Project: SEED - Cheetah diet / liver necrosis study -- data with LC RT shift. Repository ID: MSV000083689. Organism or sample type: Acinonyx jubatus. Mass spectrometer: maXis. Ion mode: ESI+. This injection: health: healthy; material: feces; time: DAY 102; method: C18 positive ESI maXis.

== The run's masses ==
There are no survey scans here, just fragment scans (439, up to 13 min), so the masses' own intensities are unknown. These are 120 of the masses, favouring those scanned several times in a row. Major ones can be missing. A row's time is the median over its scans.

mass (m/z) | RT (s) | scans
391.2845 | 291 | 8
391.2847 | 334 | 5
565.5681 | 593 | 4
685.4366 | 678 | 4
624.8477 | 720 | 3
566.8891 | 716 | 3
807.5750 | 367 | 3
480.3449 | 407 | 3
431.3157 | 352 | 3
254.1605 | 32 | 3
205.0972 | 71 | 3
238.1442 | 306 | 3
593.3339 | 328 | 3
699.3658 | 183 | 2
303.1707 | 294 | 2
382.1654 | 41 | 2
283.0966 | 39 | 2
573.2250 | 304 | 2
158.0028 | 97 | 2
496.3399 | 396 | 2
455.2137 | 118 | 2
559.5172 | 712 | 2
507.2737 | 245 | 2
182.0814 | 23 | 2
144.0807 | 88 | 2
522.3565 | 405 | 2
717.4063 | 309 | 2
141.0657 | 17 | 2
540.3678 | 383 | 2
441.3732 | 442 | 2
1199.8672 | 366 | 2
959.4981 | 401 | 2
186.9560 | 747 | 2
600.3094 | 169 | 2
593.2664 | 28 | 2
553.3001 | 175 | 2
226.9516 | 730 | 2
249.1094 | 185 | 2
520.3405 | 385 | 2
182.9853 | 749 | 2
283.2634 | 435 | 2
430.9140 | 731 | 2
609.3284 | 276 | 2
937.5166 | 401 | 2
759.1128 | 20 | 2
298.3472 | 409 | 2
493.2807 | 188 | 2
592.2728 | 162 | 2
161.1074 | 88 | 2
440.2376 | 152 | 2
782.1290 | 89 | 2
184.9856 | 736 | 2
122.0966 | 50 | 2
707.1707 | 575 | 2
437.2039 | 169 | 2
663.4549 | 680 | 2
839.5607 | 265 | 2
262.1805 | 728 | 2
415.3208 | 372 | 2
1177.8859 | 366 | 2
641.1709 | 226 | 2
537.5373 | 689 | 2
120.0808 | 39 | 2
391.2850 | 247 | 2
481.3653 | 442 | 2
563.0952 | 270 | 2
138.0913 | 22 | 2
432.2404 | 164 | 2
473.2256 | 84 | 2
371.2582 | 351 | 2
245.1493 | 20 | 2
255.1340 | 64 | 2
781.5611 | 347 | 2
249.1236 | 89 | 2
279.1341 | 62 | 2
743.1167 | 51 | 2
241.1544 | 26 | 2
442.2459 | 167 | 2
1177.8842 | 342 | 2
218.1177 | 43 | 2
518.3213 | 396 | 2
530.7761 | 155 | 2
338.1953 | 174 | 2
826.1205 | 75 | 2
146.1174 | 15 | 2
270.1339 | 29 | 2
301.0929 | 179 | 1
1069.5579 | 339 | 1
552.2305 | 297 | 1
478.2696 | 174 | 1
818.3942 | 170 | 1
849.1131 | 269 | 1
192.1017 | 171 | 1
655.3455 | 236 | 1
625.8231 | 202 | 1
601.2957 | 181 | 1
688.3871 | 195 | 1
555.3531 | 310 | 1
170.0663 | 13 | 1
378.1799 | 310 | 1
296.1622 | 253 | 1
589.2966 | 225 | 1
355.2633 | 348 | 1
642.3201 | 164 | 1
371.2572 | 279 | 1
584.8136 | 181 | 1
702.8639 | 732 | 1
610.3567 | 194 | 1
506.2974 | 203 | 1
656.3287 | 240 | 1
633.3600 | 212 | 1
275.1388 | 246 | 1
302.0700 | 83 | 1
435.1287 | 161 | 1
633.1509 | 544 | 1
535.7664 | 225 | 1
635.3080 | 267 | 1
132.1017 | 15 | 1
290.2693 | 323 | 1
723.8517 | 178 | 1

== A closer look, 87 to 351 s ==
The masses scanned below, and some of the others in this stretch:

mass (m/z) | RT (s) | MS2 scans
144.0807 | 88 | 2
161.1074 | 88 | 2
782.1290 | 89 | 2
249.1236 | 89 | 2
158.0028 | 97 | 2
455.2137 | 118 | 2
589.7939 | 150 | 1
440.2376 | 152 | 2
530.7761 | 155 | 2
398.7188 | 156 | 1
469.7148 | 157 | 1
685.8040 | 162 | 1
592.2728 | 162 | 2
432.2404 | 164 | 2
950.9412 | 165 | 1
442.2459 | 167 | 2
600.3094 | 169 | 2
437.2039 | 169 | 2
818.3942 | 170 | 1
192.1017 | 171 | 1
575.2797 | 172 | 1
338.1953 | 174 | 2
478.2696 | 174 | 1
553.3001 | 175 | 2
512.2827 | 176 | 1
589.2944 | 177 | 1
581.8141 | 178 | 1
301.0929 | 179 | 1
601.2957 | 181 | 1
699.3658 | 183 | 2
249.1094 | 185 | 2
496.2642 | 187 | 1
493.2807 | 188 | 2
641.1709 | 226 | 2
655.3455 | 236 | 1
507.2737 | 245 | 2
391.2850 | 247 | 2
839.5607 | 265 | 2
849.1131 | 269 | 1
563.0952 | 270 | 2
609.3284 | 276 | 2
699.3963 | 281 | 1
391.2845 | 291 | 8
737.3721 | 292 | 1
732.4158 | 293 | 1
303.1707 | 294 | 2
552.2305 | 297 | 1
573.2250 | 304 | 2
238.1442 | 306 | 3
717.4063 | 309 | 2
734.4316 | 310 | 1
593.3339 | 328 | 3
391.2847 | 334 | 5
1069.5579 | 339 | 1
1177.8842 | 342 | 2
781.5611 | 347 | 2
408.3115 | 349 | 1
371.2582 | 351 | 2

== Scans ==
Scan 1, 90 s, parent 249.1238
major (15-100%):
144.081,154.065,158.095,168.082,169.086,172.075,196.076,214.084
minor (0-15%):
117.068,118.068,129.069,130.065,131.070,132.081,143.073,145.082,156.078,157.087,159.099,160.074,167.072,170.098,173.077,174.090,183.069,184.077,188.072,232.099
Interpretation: Fragments with one fitting formula: 144.081 C10H10N+, 132.081 C9H10N+.

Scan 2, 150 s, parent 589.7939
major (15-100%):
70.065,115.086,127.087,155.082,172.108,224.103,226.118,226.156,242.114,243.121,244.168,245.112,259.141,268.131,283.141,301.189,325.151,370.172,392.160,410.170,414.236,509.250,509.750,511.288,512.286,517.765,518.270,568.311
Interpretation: Fragments with one fitting formula: 172.108 C7H14N3O2+, 155.082 C7H11N2O2+, 127.087 C6H11N2O+, 70.065 C4H8N+.

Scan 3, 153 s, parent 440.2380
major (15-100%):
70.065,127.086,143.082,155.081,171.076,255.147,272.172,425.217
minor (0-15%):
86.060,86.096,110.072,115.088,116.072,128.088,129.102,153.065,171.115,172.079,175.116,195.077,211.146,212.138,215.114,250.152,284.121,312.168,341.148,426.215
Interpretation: Fragments with one fitting formula: 171.076 C7H11N2O3+, 143.082 C6H11N2O2+, 129.102 C6H13N2O+, 127.086 C6H11N2O+, 86.060 C4H8NO+.

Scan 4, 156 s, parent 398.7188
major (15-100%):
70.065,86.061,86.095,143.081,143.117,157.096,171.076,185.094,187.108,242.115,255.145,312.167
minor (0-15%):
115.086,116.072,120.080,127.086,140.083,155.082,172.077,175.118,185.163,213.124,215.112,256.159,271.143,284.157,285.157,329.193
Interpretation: Fragments with one fitting formula: 171.076 C7H11N2O3+, 143.081 C6H11N2O2+, 127.086 C6H11N2O+, 115.086 C5H11N2O+, 70.065 C4H8N+.

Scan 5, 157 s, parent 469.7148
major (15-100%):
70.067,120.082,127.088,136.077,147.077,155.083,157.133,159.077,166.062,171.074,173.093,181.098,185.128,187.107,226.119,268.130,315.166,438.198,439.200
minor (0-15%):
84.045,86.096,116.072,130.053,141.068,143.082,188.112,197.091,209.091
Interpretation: Fragments with one fitting formula: 173.093 C7H13N2O3+, 147.077 C5H11N2O3+, 143.082 C6H11N2O2+, 86.096 C5H12N+, 84.045 C4H6NO+.

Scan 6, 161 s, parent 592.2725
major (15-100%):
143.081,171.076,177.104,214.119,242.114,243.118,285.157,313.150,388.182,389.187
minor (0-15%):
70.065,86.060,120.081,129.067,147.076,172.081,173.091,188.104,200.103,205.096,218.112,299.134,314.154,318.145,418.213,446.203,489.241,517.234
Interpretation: Peaks explained: 388.182 C15H26N5O7+, 242.114 C10H16N3O4+, 171.076 C7H11N2O3+. C26H38N7O9+; most likely C26H37N7O9 as [M+H]+. No structure assigned. Confidence 0.80.
Possible structures for C26H37N7O9 [M+H]+ (probability): CC(NC(=O)CNC(=O)C1CC(O)CN1C(=O)C(Cc1ccccc1)NC(=O)CN)C(=O)NC(C)C(=O)NCC(=O)O (in silico): 0.15 | none of these: 0.85

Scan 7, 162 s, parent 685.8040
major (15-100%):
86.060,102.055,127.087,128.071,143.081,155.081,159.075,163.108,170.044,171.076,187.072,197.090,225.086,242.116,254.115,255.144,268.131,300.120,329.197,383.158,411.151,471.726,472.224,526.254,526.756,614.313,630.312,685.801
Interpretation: Fragments with one fitting formula: 171.076 C7H11N2O3+, 163.108 C6H15N2O3+, 155.081 C7H11N2O2+, 143.081 C6H11N2O2+, 86.060 C4H8NO+.

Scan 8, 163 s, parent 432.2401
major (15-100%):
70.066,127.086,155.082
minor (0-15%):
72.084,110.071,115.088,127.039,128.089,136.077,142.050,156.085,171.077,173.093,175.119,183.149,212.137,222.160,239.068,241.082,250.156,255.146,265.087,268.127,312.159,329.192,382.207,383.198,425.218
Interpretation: Fragments with one fitting formula: 171.077 C7H11N2O3+, 155.082 C7H11N2O2+, 142.050 C6H8NO3+, 127.086 C6H11N2O+, 127.039 C6H7O3+.

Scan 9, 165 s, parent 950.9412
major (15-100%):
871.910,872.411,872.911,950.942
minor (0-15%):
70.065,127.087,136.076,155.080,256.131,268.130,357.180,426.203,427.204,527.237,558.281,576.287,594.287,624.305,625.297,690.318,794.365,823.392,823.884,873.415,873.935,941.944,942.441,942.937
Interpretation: Fragments with one fitting formula: 127.087 C6H11N2O+, 70.065 C4H8N+.

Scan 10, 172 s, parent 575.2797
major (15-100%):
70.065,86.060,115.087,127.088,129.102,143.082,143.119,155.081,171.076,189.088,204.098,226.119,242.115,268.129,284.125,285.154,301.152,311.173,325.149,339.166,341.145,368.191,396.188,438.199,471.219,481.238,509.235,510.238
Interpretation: Fragments with one fitting formula: 171.076 C7H11N2O3+, 143.082 C6H11N2O2+, 129.102 C6H13N2O+, 86.060 C4H8NO+, 70.065 C4H8N+.

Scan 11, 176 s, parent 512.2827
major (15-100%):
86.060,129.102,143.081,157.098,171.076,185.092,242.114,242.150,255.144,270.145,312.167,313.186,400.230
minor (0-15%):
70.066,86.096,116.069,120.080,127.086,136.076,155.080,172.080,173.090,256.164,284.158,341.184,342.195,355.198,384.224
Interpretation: Fragments with one fitting formula: 171.076 C7H11N2O3+, 143.081 C6H11N2O2+, 129.102 C6H13N2O+, 86.096 C5H12N+, 86.060 C4H8NO+.

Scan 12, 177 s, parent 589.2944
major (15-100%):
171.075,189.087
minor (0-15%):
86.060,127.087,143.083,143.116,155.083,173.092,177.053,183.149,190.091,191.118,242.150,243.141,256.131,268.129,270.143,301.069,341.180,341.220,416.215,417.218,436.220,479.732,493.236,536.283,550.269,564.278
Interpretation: Fragments with one fitting formula: 127.087 C6H11N2O+, 86.060 C4H8NO+.

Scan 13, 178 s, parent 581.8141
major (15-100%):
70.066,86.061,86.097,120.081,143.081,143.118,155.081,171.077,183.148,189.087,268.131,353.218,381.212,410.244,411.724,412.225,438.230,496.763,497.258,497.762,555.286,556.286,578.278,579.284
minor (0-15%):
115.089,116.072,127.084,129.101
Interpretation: Fragments with one fitting formula: 155.081 C7H11N2O2+, 143.118 C7H15N2O+, 143.081 C6H11N2O2+, 86.097 C5H12N+, 86.061 C4H8NO+.

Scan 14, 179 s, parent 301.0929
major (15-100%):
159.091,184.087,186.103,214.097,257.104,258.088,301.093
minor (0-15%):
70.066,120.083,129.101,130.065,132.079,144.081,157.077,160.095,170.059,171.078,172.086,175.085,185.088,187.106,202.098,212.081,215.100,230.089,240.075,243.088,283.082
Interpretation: Tentatively 2-(7,8-dimethyl-2,4-dioxobenzo[g]pteridin-10-yl)acetic acid, Cc1cc2nc3c(=O)[nH]c(=O)nc-3n(CC(=O)O)c2cc1C (C14H12N4O4, [M+H]+). Confidence 0.63.
Possible structures for C14H12N4O4 [M+H]+ (probability): 2-(7,8-dimethyl-2,4-dioxobenzo[g]pteridin-10-yl)acetic acid, Cc1cc2nc3c(=O)[nH]c(=O)nc-3n(CC(=O)O)c2cc1C: 0.63 | none of these: 0.37

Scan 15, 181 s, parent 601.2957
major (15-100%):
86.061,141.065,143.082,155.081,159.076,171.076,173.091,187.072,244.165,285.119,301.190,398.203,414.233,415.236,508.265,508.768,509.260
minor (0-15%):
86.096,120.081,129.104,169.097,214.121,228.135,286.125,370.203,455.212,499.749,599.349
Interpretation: Fragments with one fitting formula: 171.076 C7H11N2O3+, 159.076 C6H11N2O3+, 155.081 C7H11N2O2+, 143.082 C6H11N2O2+, 141.065 C6H9N2O2+.

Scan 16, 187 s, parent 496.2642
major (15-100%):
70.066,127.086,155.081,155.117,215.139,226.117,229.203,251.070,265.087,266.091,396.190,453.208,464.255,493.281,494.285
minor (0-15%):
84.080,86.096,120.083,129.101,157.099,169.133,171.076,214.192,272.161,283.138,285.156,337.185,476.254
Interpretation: Fragments with one fitting formula: 171.076 C7H11N2O3+, 169.133 C9H17N2O+, 155.081 C7H11N2O2+, 86.096 C5H12N+.

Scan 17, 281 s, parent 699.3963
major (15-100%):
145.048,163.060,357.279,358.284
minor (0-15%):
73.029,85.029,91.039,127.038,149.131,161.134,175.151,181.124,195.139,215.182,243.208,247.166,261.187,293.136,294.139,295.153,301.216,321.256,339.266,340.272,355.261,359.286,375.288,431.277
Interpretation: Fragments: 357.279 C24H37O2+, 295.153 C16H23O5+, 163.060 C6H11O5+, 127.038 C6H7O3+, 91.039 C3H7O3+, 73.029 C3H5O2+. C36H59O13+; most likely C36H58O13 as [M+H]+. No structure assigned. Confidence 0.73.

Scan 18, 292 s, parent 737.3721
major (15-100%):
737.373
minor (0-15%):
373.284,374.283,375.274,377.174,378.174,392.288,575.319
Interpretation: Ion formula probably C36H58NaO14+. This ion alone may not settle the call. Confidence 0.76.

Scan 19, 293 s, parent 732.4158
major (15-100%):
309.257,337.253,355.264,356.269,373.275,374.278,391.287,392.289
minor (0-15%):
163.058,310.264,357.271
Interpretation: Ion formula probably C36H62NO14+. Confidence 0.78.

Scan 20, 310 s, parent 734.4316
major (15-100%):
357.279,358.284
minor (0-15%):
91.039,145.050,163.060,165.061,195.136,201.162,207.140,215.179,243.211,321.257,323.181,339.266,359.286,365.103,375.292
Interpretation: C36H64NO14+; most likely C36H60O14 as [M+NH4]+. No structure assigned. Confidence 0.82. Likely class: Steroids and steroid derivatives.
Possible structures for C36H60O14 [M+NH4]+ (probability): CC(CCC(=O)O)C1CCC2C3C(O)CC4CC(OC5OC(CO)C(OC6OC(CO)C(O)C(O)C6O)C(O)C5O)CCC4(C)C3CCC12C (in silico): 0.08 | CC(CCC(=O)O)C1CCC2C3C(O)CC4CC(OC5OC(CO)C(O)C(OC6OC(CO)C(O)C(O)C6O)C5O)CCC4(C)C3CCC12C (in silico): 0.03 | CC(CCC(=O)O)C1CCC2C3C(O)CC4CC(OC5OC(COC6OC(CO)C(O)C(O)C6O)C(O)C(O)C5O)CCC4(C)C3CCC12C (in silico): 0.03 | none of these: 0.86

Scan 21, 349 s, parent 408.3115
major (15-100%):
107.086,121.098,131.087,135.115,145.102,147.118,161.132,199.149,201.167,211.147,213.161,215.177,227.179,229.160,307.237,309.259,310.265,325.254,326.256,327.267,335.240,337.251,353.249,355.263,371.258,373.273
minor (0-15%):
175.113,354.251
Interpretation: [M+NH4]+ of C24H38O4; probably 12-Ketolithocholic acid, CC(CCC(=O)O)C1CCC2C3CCC4CC(O)CCC4(C)C3CC(=O)C12C or a near isomer.

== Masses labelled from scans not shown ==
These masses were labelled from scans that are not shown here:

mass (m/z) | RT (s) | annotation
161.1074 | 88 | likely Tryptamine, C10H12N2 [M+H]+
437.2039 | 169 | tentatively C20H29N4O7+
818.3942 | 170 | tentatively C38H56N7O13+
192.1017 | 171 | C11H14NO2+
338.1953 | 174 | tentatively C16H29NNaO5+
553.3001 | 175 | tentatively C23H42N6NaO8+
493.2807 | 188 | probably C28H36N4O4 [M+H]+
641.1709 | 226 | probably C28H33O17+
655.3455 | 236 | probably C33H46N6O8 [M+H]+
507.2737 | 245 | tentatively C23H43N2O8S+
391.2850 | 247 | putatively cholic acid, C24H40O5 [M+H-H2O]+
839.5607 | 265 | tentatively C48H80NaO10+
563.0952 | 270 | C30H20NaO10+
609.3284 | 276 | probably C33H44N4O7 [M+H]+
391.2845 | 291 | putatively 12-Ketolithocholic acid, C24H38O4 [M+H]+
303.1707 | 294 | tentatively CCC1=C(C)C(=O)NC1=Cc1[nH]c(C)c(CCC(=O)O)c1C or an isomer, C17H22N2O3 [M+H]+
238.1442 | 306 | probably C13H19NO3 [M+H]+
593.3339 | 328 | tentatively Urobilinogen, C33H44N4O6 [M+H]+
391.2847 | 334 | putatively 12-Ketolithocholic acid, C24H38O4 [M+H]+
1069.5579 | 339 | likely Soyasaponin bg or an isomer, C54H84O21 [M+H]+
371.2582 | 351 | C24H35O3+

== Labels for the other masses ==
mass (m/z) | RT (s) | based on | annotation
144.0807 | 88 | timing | probably [M+H-NH3]+ of the molecule that gives 161.1074 (likely Tryptamine)
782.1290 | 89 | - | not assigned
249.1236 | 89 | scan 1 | not assigned
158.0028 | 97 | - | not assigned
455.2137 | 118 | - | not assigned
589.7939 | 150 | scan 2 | not assigned
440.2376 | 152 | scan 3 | not assigned
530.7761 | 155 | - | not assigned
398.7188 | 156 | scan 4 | not assigned
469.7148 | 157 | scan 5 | not assigned
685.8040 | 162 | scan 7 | not assigned
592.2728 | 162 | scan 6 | probably C26H37N7O9 [M+H]+
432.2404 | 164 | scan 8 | not assigned
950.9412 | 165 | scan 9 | not assigned
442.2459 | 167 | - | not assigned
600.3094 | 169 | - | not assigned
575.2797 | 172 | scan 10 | not assigned
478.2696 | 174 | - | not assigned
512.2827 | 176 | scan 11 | not assigned
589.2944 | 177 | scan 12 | not assigned
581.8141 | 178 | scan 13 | not assigned
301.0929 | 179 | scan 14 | tentatively 2-(7,8-dimethyl-2,4-dioxobenzo[g]pteridin-10-yl)acetic acid, C14H12N4O4 [M+H]+
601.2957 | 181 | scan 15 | not assigned
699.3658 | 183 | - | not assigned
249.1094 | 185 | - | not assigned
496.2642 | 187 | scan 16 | not assigned
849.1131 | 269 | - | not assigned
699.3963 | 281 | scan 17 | probably C36H58O13 [M+H]+
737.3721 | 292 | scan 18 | tentatively C36H58NaO14+
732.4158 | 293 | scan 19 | tentatively C36H62NO14+
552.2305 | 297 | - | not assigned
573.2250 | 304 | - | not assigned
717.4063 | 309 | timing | probably [M+H]+ of the molecule that gives 734.4316 (C36H60O14)
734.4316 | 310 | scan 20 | probably C36H60O14 [M+NH4]+
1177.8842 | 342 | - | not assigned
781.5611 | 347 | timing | probably [2M+H]+ of the molecule that gives 408.3115 (likely 12-Ketolithocholic acid or an isomer)
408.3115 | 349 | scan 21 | likely 12-Ketolithocholic acid or an isomer, C24H38O4 [M+NH4]+

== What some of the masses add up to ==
- At 88 s, 2 masses probably come from one molecule, likely Tryptamine (C10H12N2): 161.1074 [M+H]+ and 144.0807 [M+H-NH3]+.
- At 310 s, 2 masses probably come from one molecule, C36H60O14: 734.4316 [M+NH4]+ and 717.4063 [M+H]+.
- At 349 s, 2 masses probably come from one molecule, likely 12-Ketolithocholic acid or an isomer (C24H38O4): 408.3115 [M+NH4]+ and 781.5611 [2M+H]+.